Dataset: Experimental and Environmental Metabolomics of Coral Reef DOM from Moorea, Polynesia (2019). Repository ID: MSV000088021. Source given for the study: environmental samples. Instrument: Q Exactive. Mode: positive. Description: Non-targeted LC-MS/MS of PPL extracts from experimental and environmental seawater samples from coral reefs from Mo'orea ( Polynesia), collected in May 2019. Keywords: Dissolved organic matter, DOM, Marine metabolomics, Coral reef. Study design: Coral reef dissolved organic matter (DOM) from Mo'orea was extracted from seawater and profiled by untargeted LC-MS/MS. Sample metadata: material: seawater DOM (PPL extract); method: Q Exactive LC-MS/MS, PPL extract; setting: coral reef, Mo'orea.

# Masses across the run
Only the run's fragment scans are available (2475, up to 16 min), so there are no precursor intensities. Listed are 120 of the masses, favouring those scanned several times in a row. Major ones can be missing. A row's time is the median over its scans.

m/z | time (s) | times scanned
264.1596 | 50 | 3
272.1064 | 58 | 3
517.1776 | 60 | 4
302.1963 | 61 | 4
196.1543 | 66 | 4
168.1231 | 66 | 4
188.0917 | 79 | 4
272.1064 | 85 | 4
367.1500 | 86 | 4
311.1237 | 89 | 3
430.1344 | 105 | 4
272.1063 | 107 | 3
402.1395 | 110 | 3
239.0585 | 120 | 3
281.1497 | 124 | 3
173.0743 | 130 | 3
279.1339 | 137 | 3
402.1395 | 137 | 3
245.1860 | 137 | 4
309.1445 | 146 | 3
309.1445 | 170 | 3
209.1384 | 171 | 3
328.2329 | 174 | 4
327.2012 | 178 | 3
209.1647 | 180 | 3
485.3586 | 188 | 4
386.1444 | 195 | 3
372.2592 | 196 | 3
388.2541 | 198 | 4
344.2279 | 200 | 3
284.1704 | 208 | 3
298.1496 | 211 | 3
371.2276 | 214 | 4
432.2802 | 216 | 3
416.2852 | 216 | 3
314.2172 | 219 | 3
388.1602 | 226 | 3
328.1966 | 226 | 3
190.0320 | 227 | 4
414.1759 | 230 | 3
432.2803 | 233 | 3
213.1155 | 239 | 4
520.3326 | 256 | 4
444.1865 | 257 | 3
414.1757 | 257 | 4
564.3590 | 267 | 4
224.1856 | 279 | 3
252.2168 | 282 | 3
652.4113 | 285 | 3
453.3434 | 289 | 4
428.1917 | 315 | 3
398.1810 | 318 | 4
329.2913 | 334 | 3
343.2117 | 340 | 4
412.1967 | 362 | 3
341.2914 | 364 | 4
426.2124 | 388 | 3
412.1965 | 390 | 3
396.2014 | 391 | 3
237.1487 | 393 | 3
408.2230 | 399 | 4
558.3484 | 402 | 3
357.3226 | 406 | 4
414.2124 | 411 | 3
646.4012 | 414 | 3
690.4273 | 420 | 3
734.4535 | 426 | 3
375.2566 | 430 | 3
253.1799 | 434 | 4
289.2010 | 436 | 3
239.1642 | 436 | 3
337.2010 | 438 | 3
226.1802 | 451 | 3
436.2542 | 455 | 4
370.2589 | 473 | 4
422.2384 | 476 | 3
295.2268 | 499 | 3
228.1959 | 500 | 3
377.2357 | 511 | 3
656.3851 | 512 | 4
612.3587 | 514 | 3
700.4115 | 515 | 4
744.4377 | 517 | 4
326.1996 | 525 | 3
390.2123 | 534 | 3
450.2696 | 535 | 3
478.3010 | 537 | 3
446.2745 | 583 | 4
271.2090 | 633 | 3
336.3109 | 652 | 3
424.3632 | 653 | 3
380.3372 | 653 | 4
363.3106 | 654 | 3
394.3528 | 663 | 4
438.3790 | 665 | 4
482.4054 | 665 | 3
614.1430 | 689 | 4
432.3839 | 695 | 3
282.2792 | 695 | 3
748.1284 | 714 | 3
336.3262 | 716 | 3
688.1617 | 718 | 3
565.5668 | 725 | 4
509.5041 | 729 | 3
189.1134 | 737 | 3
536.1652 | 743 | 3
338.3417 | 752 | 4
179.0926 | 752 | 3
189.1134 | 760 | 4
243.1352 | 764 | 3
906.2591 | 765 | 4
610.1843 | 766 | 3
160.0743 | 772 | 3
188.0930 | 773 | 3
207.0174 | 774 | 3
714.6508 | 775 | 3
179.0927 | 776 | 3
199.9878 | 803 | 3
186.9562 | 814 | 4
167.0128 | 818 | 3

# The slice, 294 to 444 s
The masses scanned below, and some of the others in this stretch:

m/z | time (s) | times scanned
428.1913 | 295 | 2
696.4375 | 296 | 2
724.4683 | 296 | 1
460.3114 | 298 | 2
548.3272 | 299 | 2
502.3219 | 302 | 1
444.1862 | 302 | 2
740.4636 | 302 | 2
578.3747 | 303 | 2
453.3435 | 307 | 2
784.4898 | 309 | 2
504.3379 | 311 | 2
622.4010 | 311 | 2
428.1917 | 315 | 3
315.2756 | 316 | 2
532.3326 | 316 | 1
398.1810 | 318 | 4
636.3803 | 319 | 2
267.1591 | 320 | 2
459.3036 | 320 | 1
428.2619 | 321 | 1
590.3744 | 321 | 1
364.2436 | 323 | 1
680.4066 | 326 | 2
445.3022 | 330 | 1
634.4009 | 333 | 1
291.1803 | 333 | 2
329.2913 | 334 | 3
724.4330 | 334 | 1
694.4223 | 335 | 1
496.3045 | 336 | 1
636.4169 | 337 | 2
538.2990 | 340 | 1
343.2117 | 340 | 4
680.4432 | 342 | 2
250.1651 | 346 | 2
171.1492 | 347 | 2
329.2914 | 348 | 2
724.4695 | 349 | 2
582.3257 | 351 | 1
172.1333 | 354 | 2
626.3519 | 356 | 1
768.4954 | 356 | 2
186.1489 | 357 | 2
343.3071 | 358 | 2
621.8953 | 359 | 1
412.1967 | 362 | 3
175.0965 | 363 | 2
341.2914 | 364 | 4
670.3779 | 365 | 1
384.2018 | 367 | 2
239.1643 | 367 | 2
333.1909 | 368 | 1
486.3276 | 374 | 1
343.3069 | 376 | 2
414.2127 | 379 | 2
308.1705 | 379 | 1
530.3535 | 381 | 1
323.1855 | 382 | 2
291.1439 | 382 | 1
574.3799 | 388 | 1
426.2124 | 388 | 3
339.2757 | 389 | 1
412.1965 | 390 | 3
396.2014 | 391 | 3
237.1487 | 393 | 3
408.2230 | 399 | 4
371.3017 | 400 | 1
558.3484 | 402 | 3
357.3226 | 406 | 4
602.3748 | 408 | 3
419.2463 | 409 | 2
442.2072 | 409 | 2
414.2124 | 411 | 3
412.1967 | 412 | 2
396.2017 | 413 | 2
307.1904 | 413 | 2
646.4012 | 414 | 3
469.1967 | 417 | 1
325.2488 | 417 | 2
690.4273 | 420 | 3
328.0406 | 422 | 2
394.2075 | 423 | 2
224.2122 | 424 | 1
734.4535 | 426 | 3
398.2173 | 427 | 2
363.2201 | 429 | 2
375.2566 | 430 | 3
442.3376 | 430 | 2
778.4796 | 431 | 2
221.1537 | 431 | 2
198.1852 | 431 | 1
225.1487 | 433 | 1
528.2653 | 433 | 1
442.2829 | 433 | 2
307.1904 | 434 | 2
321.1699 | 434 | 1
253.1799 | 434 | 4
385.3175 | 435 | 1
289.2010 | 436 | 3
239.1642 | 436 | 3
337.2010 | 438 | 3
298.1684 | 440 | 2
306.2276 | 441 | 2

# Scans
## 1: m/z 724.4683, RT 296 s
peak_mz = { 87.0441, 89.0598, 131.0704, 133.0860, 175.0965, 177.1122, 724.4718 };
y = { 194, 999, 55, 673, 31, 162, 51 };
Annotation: Best ion formula, uncertain: C32H70NO16+.
Candidates for C32H66O16 [M+NH4]+, with the chance of each:
- OCCOCCOCCOCCOCCOCCOCCOCCCCOCCOCCOCCOCCOCCOCCOCCO (in silico), p=11%
- CCOCCOCCOCCOCCOCCOCCOCCOCCOCCOCCOCCOCCOCCOCCOCCO, p=4%
- something else, p=85%
Assigned peaks:
- m/z 87.0441 C4H7O2+
- m/z 89.0598 C4H9O2+
- m/z 131.0704 C6H11O3+
- m/z 133.0860 C6H13O3+
- m/z 177.1122 C8H17O4+
- m/z 724.4718 precursor

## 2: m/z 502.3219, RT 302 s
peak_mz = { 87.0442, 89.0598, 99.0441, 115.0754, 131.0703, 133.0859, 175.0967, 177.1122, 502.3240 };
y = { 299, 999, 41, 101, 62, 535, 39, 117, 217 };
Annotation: Composition C22H48NO11+; not identified further.
Candidates, with the chance of each:
- NCCOCCOCCOCCOCCOCCOCCOCCOCCOCCOCCO as [M+H]+, p=14%
- C=COCCOCCOCCOCCOCCOCCOCCOCCOCCOCCO as [M+NH4]+, p=14%
- 1,4,7,10,13,16,19,22,25,28,31-undecaoxacyclotritriacontane, C1COCCOCCOCCOCCOCCOCCOCCOCCOCCOCCO1 as [M+NH4]+, p=6%
- CC(C)(C)OC(=O)COCCOCCOCCOCCOCCOCCOCCOCCO as [M+NH4]+, p=3%
- something else, p=63%
Assigned peaks:
- m/z 87.0442 C4H7O2+
- m/z 89.0598 C4H9O2+
- m/z 99.0441 C5H7O2+
- m/z 115.0754 C6H11O2+
- m/z 131.0703 C6H11O3+
- m/z 133.0859 C6H13O3+
- m/z 177.1122 C8H17O4+
- m/z 502.3240 precursor

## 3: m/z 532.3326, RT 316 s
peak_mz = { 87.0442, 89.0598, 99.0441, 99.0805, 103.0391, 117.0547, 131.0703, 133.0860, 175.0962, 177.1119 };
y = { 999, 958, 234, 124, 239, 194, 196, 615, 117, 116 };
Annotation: C23H50NO12+; most likely C23H46O12 as [M+NH4]+. No structure assigned.
Assigned peaks:
- m/z 87.0442 C4H7O2+
- m/z 89.0598 C4H9O2+
- m/z 99.0441 C5H7O2+
- m/z 99.0805 C6H11O+
- m/z 103.0391 C4H7O3+
- m/z 117.0547 C5H9O3+
- m/z 131.0703 C6H11O3+
- m/z 133.0860 C6H13O3+
- m/z 175.0962 C8H15O4+
- m/z 177.1119 C8H17O4+

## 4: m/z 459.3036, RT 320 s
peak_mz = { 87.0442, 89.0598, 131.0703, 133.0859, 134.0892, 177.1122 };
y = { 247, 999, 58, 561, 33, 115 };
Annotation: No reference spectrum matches. No confident formula. Low-mass fragments fit 133.0859 C6H13O3+, 131.0703 C6H11O3+, 89.0598 C4H9O2+, 87.0442 C4H7O2+.

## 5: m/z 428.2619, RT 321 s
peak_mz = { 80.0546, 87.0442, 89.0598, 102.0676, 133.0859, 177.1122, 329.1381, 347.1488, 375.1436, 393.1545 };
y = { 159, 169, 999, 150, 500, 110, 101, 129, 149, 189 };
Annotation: C20H39NNaO7+; most likely C20H39NO7 as [M+Na]+. No structure assigned. This ion alone may not settle the call.
Assigned peaks:
- m/z 87.0442 C4H7O2+
- m/z 89.0598 C4H9O2+
- m/z 133.0859 C6H13O3+
- m/z 177.1122 C8H17O4+

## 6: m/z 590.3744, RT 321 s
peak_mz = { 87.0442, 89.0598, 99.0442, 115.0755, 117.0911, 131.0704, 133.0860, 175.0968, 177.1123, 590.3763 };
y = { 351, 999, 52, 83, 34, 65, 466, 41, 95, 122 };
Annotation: C26H56NO13+; most likely C26H52O13 as [M+NH4]+. No structure assigned.
Candidates for C26H52O13 [M+NH4]+, with the chance of each:
- C=COCCOCCOCCOCCOCCOCCOCCOCCOCCOCCOCCOCCO, p=25%
- C=CCOCC(O)COCCOCCOCCOCCOCCOCCOCCOCCOCCOCCO, p=4%
- something else, p=71%
Assigned peaks:
- m/z 87.0442 C4H7O2+
- m/z 89.0598 C4H9O2+
- m/z 99.0442 C5H7O2+
- m/z 115.0755 C6H11O2+
- m/z 131.0704 C6H11O3+
- m/z 133.0860 C6H13O3+
- m/z 175.0968 C8H15O4+
- m/z 177.1123 C8H17O4+
- m/z 590.3763 precursor

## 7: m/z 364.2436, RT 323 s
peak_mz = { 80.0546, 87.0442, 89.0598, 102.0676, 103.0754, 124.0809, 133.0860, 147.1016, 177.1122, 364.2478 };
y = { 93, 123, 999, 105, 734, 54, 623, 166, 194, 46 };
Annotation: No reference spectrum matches. No confident formula. Low-mass fragments fit 147.1016 C7H15O3+, 133.0860 C6H13O3+, 103.0754 C5H11O2+, 89.0598 C4H9O2+, 87.0442 C4H7O2+.

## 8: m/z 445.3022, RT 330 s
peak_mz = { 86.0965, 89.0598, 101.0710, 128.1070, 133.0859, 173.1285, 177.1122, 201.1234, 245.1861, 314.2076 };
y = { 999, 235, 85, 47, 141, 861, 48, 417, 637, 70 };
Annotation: C21H41N4O6+; most likely C21H40N4O6 as [M+H]+. No structure assigned.
Assigned peaks:
- m/z 86.0965 C5H12N+
- m/z 101.0710 C4H9N2O+
- m/z 128.1070 C7H14NO+
- m/z 173.1285 C8H17N2O2+
- m/z 201.1234 C9H17N2O3+
- m/z 245.1861 C12H25N2O3+
- m/z 314.2076 C15H28N3O4+ (loss of C6H13NO2)

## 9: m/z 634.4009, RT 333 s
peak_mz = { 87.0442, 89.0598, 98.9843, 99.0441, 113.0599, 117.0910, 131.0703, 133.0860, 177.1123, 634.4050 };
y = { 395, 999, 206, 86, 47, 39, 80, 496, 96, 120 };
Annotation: C28H60NO14+; most likely C28H56O14 as [M+NH4]+. No structure assigned.
Candidates, with the chance of each:
- CC(C)(C)OC(=O)COCCOCCOCCOCCOCCOCCOCCOCCOCCOCCOCCO as [M+NH4]+, p=10%
- NCCOCCOCCOCCOCCOCCOCCOCCOCCOCCOCCOCCOCCOCCO as [M+H]+, p=5%
- C=COCCOCCOCCOCCOCCOCCOCCOCCOCCOCCOCCOCCOCCO as [M+NH4]+ (in silico), p=5%
- something else, p=80%
Assigned peaks:
- m/z 87.0442 C4H7O2+
- m/z 89.0598 C4H9O2+
- m/z 99.0441 C5H7O2+
- m/z 113.0599 C6H9O2+
- m/z 131.0703 C6H11O3+
- m/z 133.0860 C6H13O3+
- m/z 177.1123 C8H17O4+
- m/z 634.4050 precursor

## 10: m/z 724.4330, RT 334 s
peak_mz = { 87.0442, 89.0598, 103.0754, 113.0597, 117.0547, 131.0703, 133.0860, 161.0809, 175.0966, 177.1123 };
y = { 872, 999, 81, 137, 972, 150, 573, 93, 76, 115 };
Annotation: C31H66NO17+; most likely C31H62O17 as [M+NH4]+. No structure assigned. Class: Carboxylic acids and derivatives.
Candidates for C31H62O17 [M+NH4]+, with the chance of each:
- COC(=O)COCCOCCOCCOCCOCCOCCOCCOCCOCCOCCOCCOCCOCCOCCO, p=44%
- O=C(O)CCOCCOCCOCCOCCOCCOCCOCCOCCOCCOCCOCCOCCOCCOCCO, p=9%
- something else, p=47%
Assigned peaks:
- m/z 87.0442 C4H7O2+
- m/z 89.0598 C4H9O2+
- m/z 103.0754 C5H11O2+
- m/z 113.0597 C6H9O2+
- m/z 117.0547 C5H9O3+
- m/z 131.0703 C6H11O3+
- m/z 133.0860 C6H13O3+
- m/z 161.0809 C7H13O4+
- m/z 175.0966 C8H15O4+
- m/z 177.1123 C8H17O4+

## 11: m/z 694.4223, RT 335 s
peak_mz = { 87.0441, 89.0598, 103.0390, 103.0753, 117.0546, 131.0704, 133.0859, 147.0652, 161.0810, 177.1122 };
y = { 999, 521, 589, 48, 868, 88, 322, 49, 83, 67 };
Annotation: C30H64NO16+; most likely C30H60O16 as [M+NH4]+. No structure assigned.
Candidates, with the chance of each:
- COCCOCCOCCOCCOCCOCCOCCOCCOCCOCCOCCOCCOCCOCC(=O)OC as [M+NH4]+, p=16%
- COC(=O)CCOCCOCCOCCOCCOCCOCCOCCOCCOCCOCCOCCOCCOCCO as [M+NH4]+ (in silico), p=9%
- NOCCOCCOCCOCCOCCOCCOCCOCCOCCOCCOCCOCCOCCOCCOCCO as [M+H]+, p=3%
- something else, p=72%
Assigned peaks:
- m/z 87.0441 C4H7O2+
- m/z 89.0598 C4H9O2+
- m/z 103.0390 C4H7O3+
- m/z 103.0753 C5H11O2+
- m/z 117.0546 C5H9O3+
- m/z 131.0704 C6H11O3+
- m/z 133.0859 C6H13O3+
- m/z 147.0652 C6H11O4+
- m/z 161.0810 C7H13O4+
- m/z 177.1122 C8H17O4+

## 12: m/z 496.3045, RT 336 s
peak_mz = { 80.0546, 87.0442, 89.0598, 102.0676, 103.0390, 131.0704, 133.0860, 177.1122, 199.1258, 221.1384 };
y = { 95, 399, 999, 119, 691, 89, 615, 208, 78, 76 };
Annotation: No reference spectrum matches. Ranked ion formulas (unconfirmed): C23H47NO8P+, score 0.12. Low-mass fragments fit 133.0860 C6H13O3+, 131.0704 C6H11O3+, 103.0390 C4H7O3+, 89.0598 C4H9O2+, 87.0442 C4H7O2+.

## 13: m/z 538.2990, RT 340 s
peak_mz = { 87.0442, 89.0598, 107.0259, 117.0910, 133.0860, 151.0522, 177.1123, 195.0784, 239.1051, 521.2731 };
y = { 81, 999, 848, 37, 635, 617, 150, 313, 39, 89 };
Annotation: C22H49ClNO11+; most likely C22H45ClO11 as [M+NH4]+. No structure assigned. Class: Organooxygen compounds.
Candidates for C22H45ClO11 [M+NH4]+, with the chance of each:
- OCCOCCOCCOCCOCCOCCOCCOCCOCCOCCOCCCl, p=46%
- something else, p=54%
Assigned peaks:
- m/z 87.0442 C4H7O2+
- m/z 89.0598 C4H9O2+
- m/z 107.0259 C4H8ClO+
- m/z 133.0860 C6H13O3+
- m/z 151.0522 C6H12ClO2+
- m/z 177.1123 C8H17O4+
- m/z 195.0784 C8H16ClO3+
- m/z 521.2731 C22H46ClO11+ (loss of NH3)

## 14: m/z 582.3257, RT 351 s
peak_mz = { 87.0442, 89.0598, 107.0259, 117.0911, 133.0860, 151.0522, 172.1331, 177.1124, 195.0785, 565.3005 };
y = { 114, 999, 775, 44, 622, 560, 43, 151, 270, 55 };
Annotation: C24H53ClNO12+; most likely C24H49ClO12 as [M+NH4]+. No structure assigned. Class: Organooxygen compounds.
Candidates for C24H49ClO12 [M+NH4]+, with the chance of each:
- OCCOCCOCCOCCOCCOCCOCCOCCOCCOCCOCCOCCCl, p=47%
- something else, p=53%
Assigned peaks:
- m/z 87.0442 C4H7O2+
- m/z 89.0598 C4H9O2+
- m/z 107.0259 C4H8ClO+
- m/z 117.0911 C6H13O2+
- m/z 133.0860 C6H13O3+
- m/z 151.0522 C6H12ClO2+
- m/z 172.1331 C9H18NO2+
- m/z 177.1124 C8H17O4+
- m/z 195.0785 C8H16ClO3+
- m/z 565.3005 C24H50ClO12+ (loss of NH3)

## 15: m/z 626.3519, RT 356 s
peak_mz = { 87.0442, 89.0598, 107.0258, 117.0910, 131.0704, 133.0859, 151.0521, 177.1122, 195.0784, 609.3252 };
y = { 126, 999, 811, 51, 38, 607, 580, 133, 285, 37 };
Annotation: C26H57ClNO13+; most likely C26H53ClO13 as [M+NH4]+. No structure assigned.
Candidates for C26H53ClO13 [M+NH4]+, with the chance of each:
- OCCOCCOCCOCCOCCOCCOCCOCCOCCOCCOCCOCCOCCCl, p=43%
- something else, p=57%
Assigned peaks:
- m/z 87.0442 C4H7O2+
- m/z 89.0598 C4H9O2+
- m/z 107.0258 C4H8ClO+
- m/z 117.0910 C6H13O2+
- m/z 133.0859 C6H13O3+
- m/z 151.0521 C6H12ClO2+
- m/z 177.1122 C8H17O4+
- m/z 195.0784 C8H16ClO3+

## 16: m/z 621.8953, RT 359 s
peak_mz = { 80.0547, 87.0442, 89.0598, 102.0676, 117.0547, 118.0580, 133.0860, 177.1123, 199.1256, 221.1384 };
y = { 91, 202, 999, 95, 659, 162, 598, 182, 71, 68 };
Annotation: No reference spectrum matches. No confident formula. Low-mass fragments fit 133.0860 C6H13O3+, 117.0547 C5H9O3+, 89.0598 C4H9O2+, 87.0442 C4H7O2+.

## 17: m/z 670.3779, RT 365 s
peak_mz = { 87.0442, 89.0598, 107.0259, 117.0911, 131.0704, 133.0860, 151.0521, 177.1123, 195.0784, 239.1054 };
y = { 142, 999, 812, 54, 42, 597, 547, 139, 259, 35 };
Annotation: C28H61ClNO14+; most likely C28H57ClO14 as [M+NH4]+. No structure assigned. Class: Organooxygen compounds.
Candidates for C28H57ClO14 [M+NH4]+, with the chance of each:
- OCCOCCOCCOCCOCCOCCOCCOCCOCCOCCOCCOCCOCCOCCCl, p=47%
- something else, p=53%
Assigned peaks:
- m/z 87.0442 C4H7O2+
- m/z 89.0598 C4H9O2+
- m/z 107.0259 C4H8ClO+
- m/z 117.0911 C6H13O2+
- m/z 131.0704 C6H11O3+
- m/z 133.0860 C6H13O3+
- m/z 151.0521 C6H12ClO2+
- m/z 177.1123 C8H17O4+
- m/z 195.0784 C8H16ClO3+

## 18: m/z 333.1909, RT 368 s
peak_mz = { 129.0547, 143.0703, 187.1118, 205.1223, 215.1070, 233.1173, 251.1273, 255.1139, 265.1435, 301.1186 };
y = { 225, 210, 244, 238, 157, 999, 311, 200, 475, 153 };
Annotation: C16H29O7+; most likely C16H28O7 as [M+H]+. No structure assigned.
Assigned peaks:
- m/z 129.0547 C6H9O3+
- m/z 143.0703 C7H11O3+ (loss of C9H18O4)
- m/z 187.1118 C13H15O+
- m/z 205.1223 C13H17O2+
- m/z 215.1070 C14H15O2+
- m/z 233.1173 C14H17O3+
- m/z 251.1273 C14H19O4+
- m/z 265.1435 C15H21O4+

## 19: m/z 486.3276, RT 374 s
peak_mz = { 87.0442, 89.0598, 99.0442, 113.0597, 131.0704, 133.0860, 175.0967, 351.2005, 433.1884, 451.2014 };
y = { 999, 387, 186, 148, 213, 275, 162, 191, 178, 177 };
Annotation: C22H48NO10+; most likely C22H44O10 as [M+NH4]+. No structure assigned. This scan alone may not settle the call.
Assigned peaks:
- m/z 87.0442 C4H7O2+
- m/z 89.0598 C4H9O2+
- m/z 99.0442 C5H7O2+
- m/z 113.0597 C6H9O2+
- m/z 131.0704 C6H11O3+
- m/z 133.0860 C6H13O3+
- m/z 175.0967 C8H15O4+

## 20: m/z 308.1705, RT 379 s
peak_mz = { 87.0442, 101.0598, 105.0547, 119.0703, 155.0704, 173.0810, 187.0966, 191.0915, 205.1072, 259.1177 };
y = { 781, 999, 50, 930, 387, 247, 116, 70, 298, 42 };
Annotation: [M+NH4]+ of C13H22O7; best candidate, uncertain: COC(=O)CC(C)OC(=O)CC(C)OC(=O)CC(C)O. Class: Carboxylic acids and derivatives.
Candidates for C13H22O7 [M+NH4]+, with the chance of each:
- COC(=O)CC(C)OC(=O)CC(C)OC(=O)CC(C)O, p=51%
- something else, p=49%
Assigned peaks:
- m/z 87.0442 C4H7O2+
- m/z 101.0598 C5H9O2+
- m/z 105.0547 C4H9O3+
- m/z 119.0703 C5H11O3+ (loss of C8H15NO4)
- m/z 155.0704 C8H11O3+
- m/z 173.0810 C8H13O4+ (loss of C5H13NO3)
- m/z 187.0966 C9H15O4+ (loss of C4H11NO3)
- m/z 191.0915 C8H15O5+ (loss of C5H11NO2)
- m/z 205.1072 C9H17O5+ (loss of C4H9NO2)
- m/z 259.1177 C12H19O6+

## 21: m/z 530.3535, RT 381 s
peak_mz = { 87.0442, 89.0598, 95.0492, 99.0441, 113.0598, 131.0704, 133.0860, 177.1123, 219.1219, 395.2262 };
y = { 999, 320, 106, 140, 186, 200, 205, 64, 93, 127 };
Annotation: C24H52NO11+; most likely C24H48O11 as [M+NH4]+. No structure assigned.
Assigned peaks:
- m/z 87.0442 C4H7O2+
- m/z 89.0598 C4H9O2+
- m/z 95.0492 C6H7O+
- m/z 99.0441 C5H7O2+
- m/z 113.0598 C6H9O2+
- m/z 131.0704 C6H11O3+
- m/z 133.0860 C6H13O3+
- m/z 177.1123 C8H17O4+
- m/z 219.1219 C10H19O5+

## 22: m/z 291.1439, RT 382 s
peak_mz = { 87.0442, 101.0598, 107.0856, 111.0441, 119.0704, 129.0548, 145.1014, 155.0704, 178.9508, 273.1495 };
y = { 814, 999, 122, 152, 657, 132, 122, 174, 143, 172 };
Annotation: Comes out with scan 20, and together they fit one molecule, C13H22O7, as [M+NH4]+ there and [M+H]+ here. That would make the ion C13H23O7+.
Assigned peaks:
- m/z 87.0442 C4H7O2+
- m/z 101.0598 C5H9O2+ (loss of C8H14O5)
- m/z 107.0856 C8H11+ (loss of C5H12O7)
- m/z 111.0441 C6H7O2+ (loss of C7H16O5)
- m/z 119.0704 C5H11O3+ (loss of C8H12O4)
- m/z 129.0548 C6H9O3+ (loss of C7H14O4)
- m/z 145.1014 C11H13+
- m/z 155.0704 C8H11O3+ (loss of C5H12O4)

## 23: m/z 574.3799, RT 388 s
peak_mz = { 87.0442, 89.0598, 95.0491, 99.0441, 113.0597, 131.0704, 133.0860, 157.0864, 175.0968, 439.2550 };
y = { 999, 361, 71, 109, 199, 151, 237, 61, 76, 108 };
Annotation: C26H56NO12+; most likely C26H52O12 as [M+NH4]+. No structure assigned.
Candidates for C26H52O12 [M+NH4]+, with the chance of each:
- CCCCOCCOCCOCCOCCOCCOCCOCCOCCOCCOCCOC(C)=O, p=11%
- something else, p=89%
Assigned peaks:
- m/z 87.0442 C4H7O2+
- m/z 89.0598 C4H9O2+
- m/z 95.0491 C6H7O+
- m/z 99.0441 C5H7O2+
- m/z 113.0597 C6H9O2+
- m/z 131.0704 C6H11O3+
- m/z 133.0860 C6H13O3+
- m/z 157.0864 C8H13O3+
- m/z 175.0968 C8H15O4+

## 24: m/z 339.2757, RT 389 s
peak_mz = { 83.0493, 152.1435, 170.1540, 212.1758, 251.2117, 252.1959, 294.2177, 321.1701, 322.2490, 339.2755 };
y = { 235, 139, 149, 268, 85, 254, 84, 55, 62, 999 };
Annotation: Ion C18H35N4O2+; neutral C18H34N4O2, RDBE 4; structure open.
Assigned peaks:
- m/z 83.0493 C5H7O+
- m/z 152.1435 C10H18N+ (loss of C8H17N3O2)
- m/z 170.1540 C10H20NO+ (loss of C8H15N3O)
- m/z 212.1758 C11H22N3O+ (loss of C7H13NO)
- m/z 251.2117 C15H27N2O+ (loss of C3H8N2O)
- m/z 252.1959 C15H26NO2+ (loss of C3H9N3)
- m/z 294.2177 C16H28N3O2+ (loss of C2H7N)
- m/z 322.2490 C18H32N3O2+ (loss of NH3)
- m/z 339.2755 precursor

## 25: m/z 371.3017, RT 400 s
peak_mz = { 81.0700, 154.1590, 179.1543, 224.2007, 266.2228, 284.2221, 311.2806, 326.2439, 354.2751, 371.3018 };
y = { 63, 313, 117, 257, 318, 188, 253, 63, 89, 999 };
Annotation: Composition C19H39N4O3+; not identified further.
Assigned peaks:
- m/z 81.0700 C6H9+
- m/z 154.1590 C10H20N+
- m/z 179.1543 C11H19N2+ (loss of C8H20N2O3)
- m/z 224.2007 C14H26NO+ (loss of C5H13N3O2)
- m/z 266.2228 C15H28N3O+ (loss of C4H11NO2)
- m/z 284.2221 C16H30NO3+ (loss of C3H9N3)
- m/z 311.2806 C17H35N4O+ (loss of C2H4O2)
- m/z 326.2439 C17H32N3O3+ (loss of C2H7N)
- m/z 354.2751 C19H36N3O3+ (loss of NH3)
- m/z 371.3018 precursor

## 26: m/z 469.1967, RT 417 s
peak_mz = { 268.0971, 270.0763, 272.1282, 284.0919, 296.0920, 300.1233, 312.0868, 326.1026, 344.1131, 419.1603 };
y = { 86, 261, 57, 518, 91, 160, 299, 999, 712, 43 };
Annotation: Composition C25H29N2O7+; not identified further.
Assigned peaks:
- m/z 268.0971 C16H14NO3+
- m/z 270.0763 C15H12NO4+ (loss of C10H17NO3)
- m/z 272.1282 C16H18NO3+ (loss of C9H11NO4)
- m/z 284.0919 C16H14NO4+ (loss of C9H15NO3)
- m/z 296.0920 C17H14NO4+ (loss of C8H15NO3)
- m/z 300.1233 C17H18NO4+ (loss of C8H11NO3)
- m/z 312.0868 C17H14NO5+ (loss of C8H15NO2)
- m/z 326.1026 C18H16NO5+ (loss of C7H13NO2)
- m/z 344.1131 C18H18NO6+ (loss of C7H11NO)
- m/z 419.1603 C24H23N2O5+

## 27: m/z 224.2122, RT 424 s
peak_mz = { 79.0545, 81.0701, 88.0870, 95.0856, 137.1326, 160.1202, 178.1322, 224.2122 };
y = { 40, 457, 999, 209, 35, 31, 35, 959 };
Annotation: C13H26N3+; most likely C13H25N3 as [M+H]+. No structure assigned.
Assigned peaks:
- m/z 81.0701 C6H9+ (loss of C7H17N3)
- m/z 88.0870 C3H10N3+ (loss of C10H16)
- m/z 95.0856 C7H11+ (loss of C6H15N3)
- m/z 224.2122 precursor

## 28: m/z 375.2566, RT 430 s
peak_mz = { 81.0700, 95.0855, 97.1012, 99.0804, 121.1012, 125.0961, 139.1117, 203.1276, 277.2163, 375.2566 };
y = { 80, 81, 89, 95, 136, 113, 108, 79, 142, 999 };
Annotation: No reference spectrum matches. Ranked ion formulas (unconfirmed): C20H39O4S+, score 0.54. Top candidate: [M+H]+ of C20H38O4S. Assuming C20H39O4S+: peaks explained: 277.2163 C18H29O2+, 203.1276 C10H19O4+, 139.1117 C9H15O+, 125.0961 C8H13O+, 121.1012 C9H13+, 99.0804 C6H11O+, 97.1012 C7H13+, 95.0855 C7H11+, 81.0700 C6H9+.

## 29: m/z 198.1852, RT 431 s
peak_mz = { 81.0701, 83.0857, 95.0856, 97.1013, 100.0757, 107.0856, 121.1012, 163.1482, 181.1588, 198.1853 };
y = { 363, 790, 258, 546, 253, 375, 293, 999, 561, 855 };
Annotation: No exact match. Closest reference: 3-hydroxylauric acid, CCCCCCCCCC(O)CC(=O)O ([M+H-H2O]+ 199.1693), shifted by -0.9840 (+HN -O). 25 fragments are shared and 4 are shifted. That gives C12H24NO+. Most simply O replaced by NH (such as acid to amide), position undetermined.
Assigned peaks:
- m/z 81.0701 C6H9+ (loss of C6H15NO)
- m/z 83.0857 C6H11+ (loss of C6H13NO)
- m/z 95.0856 C7H11+ (loss of C5H13NO)
- m/z 97.1013 C7H13+ (loss of C5H11NO)
- m/z 100.0757 C5H10NO+ (loss of C7H14)
- m/z 107.0856 C8H11+
- m/z 121.1012 C9H13+
- m/z 163.1482 C12H19+ (loss of H2O + NH3)
- m/z 181.1588 C12H21O+ (loss of NH3)
- m/z 198.1853 precursor

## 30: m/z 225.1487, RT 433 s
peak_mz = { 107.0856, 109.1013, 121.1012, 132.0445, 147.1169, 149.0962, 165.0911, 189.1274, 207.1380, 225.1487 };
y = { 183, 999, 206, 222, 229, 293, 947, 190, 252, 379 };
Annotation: C13H21O3+; most likely C13H20O3 as [M+H]+. No structure assigned.
Assigned peaks:
- m/z 107.0856 C8H11+ (loss of C5H10O3)
- m/z 109.1013 C8H13+ (loss of C5H8O3)
- m/z 121.1012 C9H13+ (loss of C4H8O3)
- m/z 147.1169 C11H15+ (loss of C2H6O3)
- m/z 149.0962 C10H13O+ (loss of C3H8O2)
- m/z 165.0911 C10H13O2+ (loss of C3H8O)
- m/z 189.1274 C13H17O+ (loss of 2 H2O)
- m/z 207.1380 C13H19O2+ (loss of H2O)
- m/z 225.1487 precursor

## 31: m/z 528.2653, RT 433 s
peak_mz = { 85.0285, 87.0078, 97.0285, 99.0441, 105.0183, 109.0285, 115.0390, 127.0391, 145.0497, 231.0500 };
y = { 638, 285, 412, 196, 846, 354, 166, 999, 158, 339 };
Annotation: C22H42NO13+; most likely C22H38O13 as [M+NH4]+. No structure assigned.
Assigned peaks:
- m/z 85.0285 C4H5O2+
- m/z 87.0078 C3H3O3+
- m/z 97.0285 C5H5O2+
- m/z 99.0441 C5H7O2+
- m/z 105.0183 C3H5O4+
- m/z 109.0285 C6H5O2+
- m/z 115.0390 C5H7O3+
- m/z 127.0391 C6H7O3+
- m/z 145.0497 C6H9O4+
- m/z 231.0500 C9H11O7+

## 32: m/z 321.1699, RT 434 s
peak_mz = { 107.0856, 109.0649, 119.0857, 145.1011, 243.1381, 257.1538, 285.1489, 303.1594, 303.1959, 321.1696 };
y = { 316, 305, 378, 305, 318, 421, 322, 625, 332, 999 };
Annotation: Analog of Burrodin (C=C1C(=O)OC2CC(C)C3C(O)CC(=O)C3(C)CC12); mass difference +56.0262, +C3H4O. 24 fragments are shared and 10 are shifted. Likely C18H24O5, observed as [M+H]+. The scaffold is a hypothesis.
Assigned peaks:
- m/z 107.0856 C8H11+
- m/z 109.0649 C7H9O+
- m/z 119.0857 C9H11+
- m/z 145.1011 C11H13+ (loss of C7H12O5)
- m/z 243.1381 C16H19O2+ (loss of C2H6O3)
- m/z 257.1538 C17H21O2+ (loss of CH2O2 + H2O)
- m/z 285.1489 C18H21O3+ (loss of 2 H2O)
- m/z 303.1594 C18H23O4+ (loss of H2O)
- m/z 321.1696 precursor

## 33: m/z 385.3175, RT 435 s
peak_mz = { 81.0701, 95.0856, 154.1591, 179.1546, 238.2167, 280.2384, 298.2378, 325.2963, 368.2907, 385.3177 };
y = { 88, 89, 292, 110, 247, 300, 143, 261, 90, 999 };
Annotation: Best ion formula, uncertain: C20H41N4O3+.
Assigned peaks:
- m/z 81.0701 C6H9+
- m/z 95.0856 C7H11+
- m/z 154.1591 C10H20N+
- m/z 179.1546 C11H19N2+
- m/z 238.2167 C15H28NO+ (loss of C5H13N3O2)
- m/z 280.2384 C16H30N3O+ (loss of C4H11NO2)
- m/z 298.2378 C17H32NO3+ (loss of C3H9N3)
- m/z 325.2963 C18H37N4O+ (loss of C2H4O2)
- m/z 368.2907 C20H38N3O3+ (loss of NH3)
- m/z 385.3177 precursor

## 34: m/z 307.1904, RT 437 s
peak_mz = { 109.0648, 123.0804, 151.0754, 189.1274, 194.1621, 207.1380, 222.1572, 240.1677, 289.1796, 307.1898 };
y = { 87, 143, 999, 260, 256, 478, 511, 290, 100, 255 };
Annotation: Composition C18H27O4+; not identified further.
Assigned peaks:
- m/z 109.0648 C7H9O+ (loss of C11H18O3)
- m/z 123.0804 C8H11O+ (loss of C10H16O3)
- m/z 151.0754 C9H11O2+ (loss of C9H16O2)
- m/z 189.1274 C13H17O+ (loss of C5H10O3)
- m/z 207.1380 C13H19O2+ (loss of C5H8O2)
- m/z 289.1796 C18H25O3+ (loss of H2O)
- m/z 307.1898 precursor

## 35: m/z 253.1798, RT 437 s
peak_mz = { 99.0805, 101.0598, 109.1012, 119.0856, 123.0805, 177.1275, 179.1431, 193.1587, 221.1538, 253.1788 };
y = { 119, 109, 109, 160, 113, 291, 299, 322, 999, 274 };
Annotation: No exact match. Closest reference: Methyl jasmonate, CCC=CCC1C(=O)CCC1CC(=O)OC ([M+H]+ 225.1485), shifted by +28.0313 (+C2H4). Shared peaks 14, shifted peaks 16. Formula C15H24O3, [M+H]+. Treat the relationship as a lead only.
Assigned peaks:
- m/z 109.1012 C8H13+ (loss of C7H12O3)
- m/z 119.0856 C9H11+ (loss of C6H14O3)
- m/z 123.0805 C8H11O+ (loss of C7H14O2)
- m/z 177.1275 C12H17O+ (loss of C3H8O2)
- m/z 179.1431 C12H19O+ (loss of C3H6O2)
- m/z 193.1587 C13H21O+ (loss of C2H4O2)
- m/z 221.1538 C14H21O2+ (loss of CH4O)
- m/z 253.1788 precursor

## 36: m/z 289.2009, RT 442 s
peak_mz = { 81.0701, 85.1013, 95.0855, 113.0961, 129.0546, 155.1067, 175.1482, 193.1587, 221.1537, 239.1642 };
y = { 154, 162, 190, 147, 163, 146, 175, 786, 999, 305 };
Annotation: C15H29O5+; most likely C15H28O5 as [M+H]+. No structure assigned.
Assigned peaks:
- m/z 81.0701 C6H9+
- m/z 85.1013 C6H13+
- m/z 95.0855 C7H11+ (loss of C8H18O5)
- m/z 113.0961 C7H13O+ (loss of C8H16O4)
- m/z 129.0546 C6H9O3+ (loss of C9H20O2)
- m/z 155.1067 C9H15O2+ (loss of C6H14O3)
- m/z 175.1482 C13H19+
- m/z 193.1587 C13H21O+
- m/z 221.1537 C14H21O2+
- m/z 239.1642 C14H23O3+

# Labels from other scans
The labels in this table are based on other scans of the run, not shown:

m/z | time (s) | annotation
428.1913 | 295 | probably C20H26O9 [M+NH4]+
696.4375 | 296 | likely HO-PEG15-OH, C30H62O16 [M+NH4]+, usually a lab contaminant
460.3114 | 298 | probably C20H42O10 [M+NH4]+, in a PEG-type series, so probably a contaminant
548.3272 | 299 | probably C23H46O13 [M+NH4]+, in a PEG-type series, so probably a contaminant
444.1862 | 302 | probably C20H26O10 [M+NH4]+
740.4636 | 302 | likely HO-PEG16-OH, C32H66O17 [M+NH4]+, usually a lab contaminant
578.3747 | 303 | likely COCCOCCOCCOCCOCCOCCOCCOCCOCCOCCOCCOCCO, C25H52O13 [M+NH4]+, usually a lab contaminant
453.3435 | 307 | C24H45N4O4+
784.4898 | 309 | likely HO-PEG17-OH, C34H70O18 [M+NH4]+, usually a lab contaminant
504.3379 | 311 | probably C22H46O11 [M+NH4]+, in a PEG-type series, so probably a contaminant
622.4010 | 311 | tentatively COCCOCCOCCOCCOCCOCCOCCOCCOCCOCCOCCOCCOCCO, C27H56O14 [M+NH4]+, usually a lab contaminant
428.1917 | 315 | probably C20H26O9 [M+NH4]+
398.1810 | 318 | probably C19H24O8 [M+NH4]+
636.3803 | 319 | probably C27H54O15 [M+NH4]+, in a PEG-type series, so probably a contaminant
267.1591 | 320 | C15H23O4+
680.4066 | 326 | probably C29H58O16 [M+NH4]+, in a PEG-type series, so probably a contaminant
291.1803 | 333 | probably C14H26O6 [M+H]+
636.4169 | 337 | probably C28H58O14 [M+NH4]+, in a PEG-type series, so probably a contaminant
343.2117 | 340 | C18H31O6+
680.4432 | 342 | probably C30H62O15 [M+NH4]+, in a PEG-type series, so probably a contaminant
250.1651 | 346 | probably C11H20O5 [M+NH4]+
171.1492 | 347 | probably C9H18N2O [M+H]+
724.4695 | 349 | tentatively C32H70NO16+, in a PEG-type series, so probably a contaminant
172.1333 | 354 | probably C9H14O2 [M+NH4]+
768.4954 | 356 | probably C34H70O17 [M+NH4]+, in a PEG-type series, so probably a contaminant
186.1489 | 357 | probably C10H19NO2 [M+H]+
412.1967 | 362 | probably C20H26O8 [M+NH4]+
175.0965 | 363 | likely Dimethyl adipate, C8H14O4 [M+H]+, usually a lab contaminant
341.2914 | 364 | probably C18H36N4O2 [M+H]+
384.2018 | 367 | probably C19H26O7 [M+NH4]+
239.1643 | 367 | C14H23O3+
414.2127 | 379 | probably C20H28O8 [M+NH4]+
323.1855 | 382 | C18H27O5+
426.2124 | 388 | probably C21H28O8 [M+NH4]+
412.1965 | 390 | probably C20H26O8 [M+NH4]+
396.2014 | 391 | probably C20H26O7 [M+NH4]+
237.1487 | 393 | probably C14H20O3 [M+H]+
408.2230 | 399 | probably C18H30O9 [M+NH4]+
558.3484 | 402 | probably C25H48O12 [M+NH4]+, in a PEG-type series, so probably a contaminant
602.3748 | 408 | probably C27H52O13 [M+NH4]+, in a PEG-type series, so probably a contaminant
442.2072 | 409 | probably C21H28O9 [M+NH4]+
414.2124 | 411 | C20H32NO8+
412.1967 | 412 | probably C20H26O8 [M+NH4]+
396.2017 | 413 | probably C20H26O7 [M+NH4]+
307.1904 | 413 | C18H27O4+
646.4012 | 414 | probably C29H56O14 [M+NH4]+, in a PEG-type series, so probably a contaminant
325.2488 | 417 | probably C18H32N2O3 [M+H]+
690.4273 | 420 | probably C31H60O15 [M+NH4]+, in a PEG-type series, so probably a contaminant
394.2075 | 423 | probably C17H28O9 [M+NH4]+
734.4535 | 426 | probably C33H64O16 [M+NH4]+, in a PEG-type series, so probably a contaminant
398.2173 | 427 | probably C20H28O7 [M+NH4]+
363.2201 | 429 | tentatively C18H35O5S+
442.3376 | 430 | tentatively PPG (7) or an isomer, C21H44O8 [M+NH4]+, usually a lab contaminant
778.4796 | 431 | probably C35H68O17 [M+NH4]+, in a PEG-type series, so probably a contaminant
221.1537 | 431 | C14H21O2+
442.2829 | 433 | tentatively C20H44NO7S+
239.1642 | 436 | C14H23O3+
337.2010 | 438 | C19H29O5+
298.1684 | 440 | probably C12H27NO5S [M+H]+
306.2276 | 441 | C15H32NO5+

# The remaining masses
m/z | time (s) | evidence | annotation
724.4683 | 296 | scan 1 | tentatively C32H70NO16+, in a PEG-type series, so probably a contaminant
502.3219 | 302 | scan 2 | C22H48NO11+, in a PEG-type series, so probably a contaminant
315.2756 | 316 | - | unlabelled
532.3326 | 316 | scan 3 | probably C23H46O12 [M+NH4]+
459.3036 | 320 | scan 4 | unlabelled
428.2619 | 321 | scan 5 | probably C20H39NO7 [M+Na]+
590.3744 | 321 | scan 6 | probably C26H52O13 [M+NH4]+, in a PEG-type series, so probably a contaminant
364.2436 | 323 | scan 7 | unlabelled
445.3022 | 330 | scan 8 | probably C21H40N4O6 [M+H]+
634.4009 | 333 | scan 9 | probably C28H56O14 [M+NH4]+, in a PEG-type series, so probably a contaminant
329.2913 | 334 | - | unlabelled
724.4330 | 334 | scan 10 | probably C31H62O17 [M+NH4]+, in a PEG-type series, so probably a contaminant
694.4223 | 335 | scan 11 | probably C30H60O16 [M+NH4]+
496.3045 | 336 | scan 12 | unlabelled
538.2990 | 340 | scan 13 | probably C22H45ClO11 [M+NH4]+, in a PEG-type series, so probably a contaminant
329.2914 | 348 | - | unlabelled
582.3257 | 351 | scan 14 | probably C24H49ClO12 [M+NH4]+, in a PEG-type series, so probably a contaminant
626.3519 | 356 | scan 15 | probably C26H53ClO13 [M+NH4]+, in a PEG-type series, so probably a contaminant
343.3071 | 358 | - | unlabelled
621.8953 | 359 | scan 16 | unlabelled
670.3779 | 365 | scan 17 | probably C28H57ClO14 [M+NH4]+, in a PEG-type series, so probably a contaminant
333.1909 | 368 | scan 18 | probably C16H28O7 [M+H]+
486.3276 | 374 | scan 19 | probably C22H44O10 [M+NH4]+
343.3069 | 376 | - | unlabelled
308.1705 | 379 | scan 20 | tentatively COC(=O)CC(C)OC(=O)CC(C)OC(=O)CC(C)O, C13H22O7 [M+NH4]+
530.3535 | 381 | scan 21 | probably C24H48O11 [M+NH4]+
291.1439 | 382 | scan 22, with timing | probably [M+H]+ of the molecule that gives 308.1705 (tentatively COC(=O)CC(C)OC(=O)CC(C)OC(=O)CC(C)O)
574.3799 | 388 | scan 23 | probably C26H52O12 [M+NH4]+
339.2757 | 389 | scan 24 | C18H35N4O2+
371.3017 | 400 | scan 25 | C19H39N4O3+
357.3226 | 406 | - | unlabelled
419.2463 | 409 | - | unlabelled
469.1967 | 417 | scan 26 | C25H29N2O7+
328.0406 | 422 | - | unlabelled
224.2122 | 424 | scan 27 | probably C13H25N3 [M+H]+
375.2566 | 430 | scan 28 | unlabelled
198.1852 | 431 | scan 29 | C12H24NO+
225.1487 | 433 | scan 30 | probably C13H20O3 [M+H]+
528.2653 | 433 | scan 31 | probably C22H38O13 [M+NH4]+
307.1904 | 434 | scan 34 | C18H27O4+
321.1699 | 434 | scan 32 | probably C18H24O5 [M+H]+
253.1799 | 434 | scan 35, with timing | probably [M+H-2H2O]+ of the molecule that gives 289.2010 (C15H28O5)
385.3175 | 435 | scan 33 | tentatively C20H41N4O3+
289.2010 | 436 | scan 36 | probably C15H28O5 [M+H]+

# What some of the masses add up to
- At 379 s, 2 masses probably come from one molecule, tentatively COC(=O)CC(C)OC(=O)CC(C)OC(=O)CC(C)O (C13H22O7): 308.1705 [M+NH4]+ and 291.1439 [M+H]+.
- At 436 s, 2 masses probably come from one molecule, C15H28O5: 289.2010 [M+H]+ and 253.1799 [M+H-2H2O]+.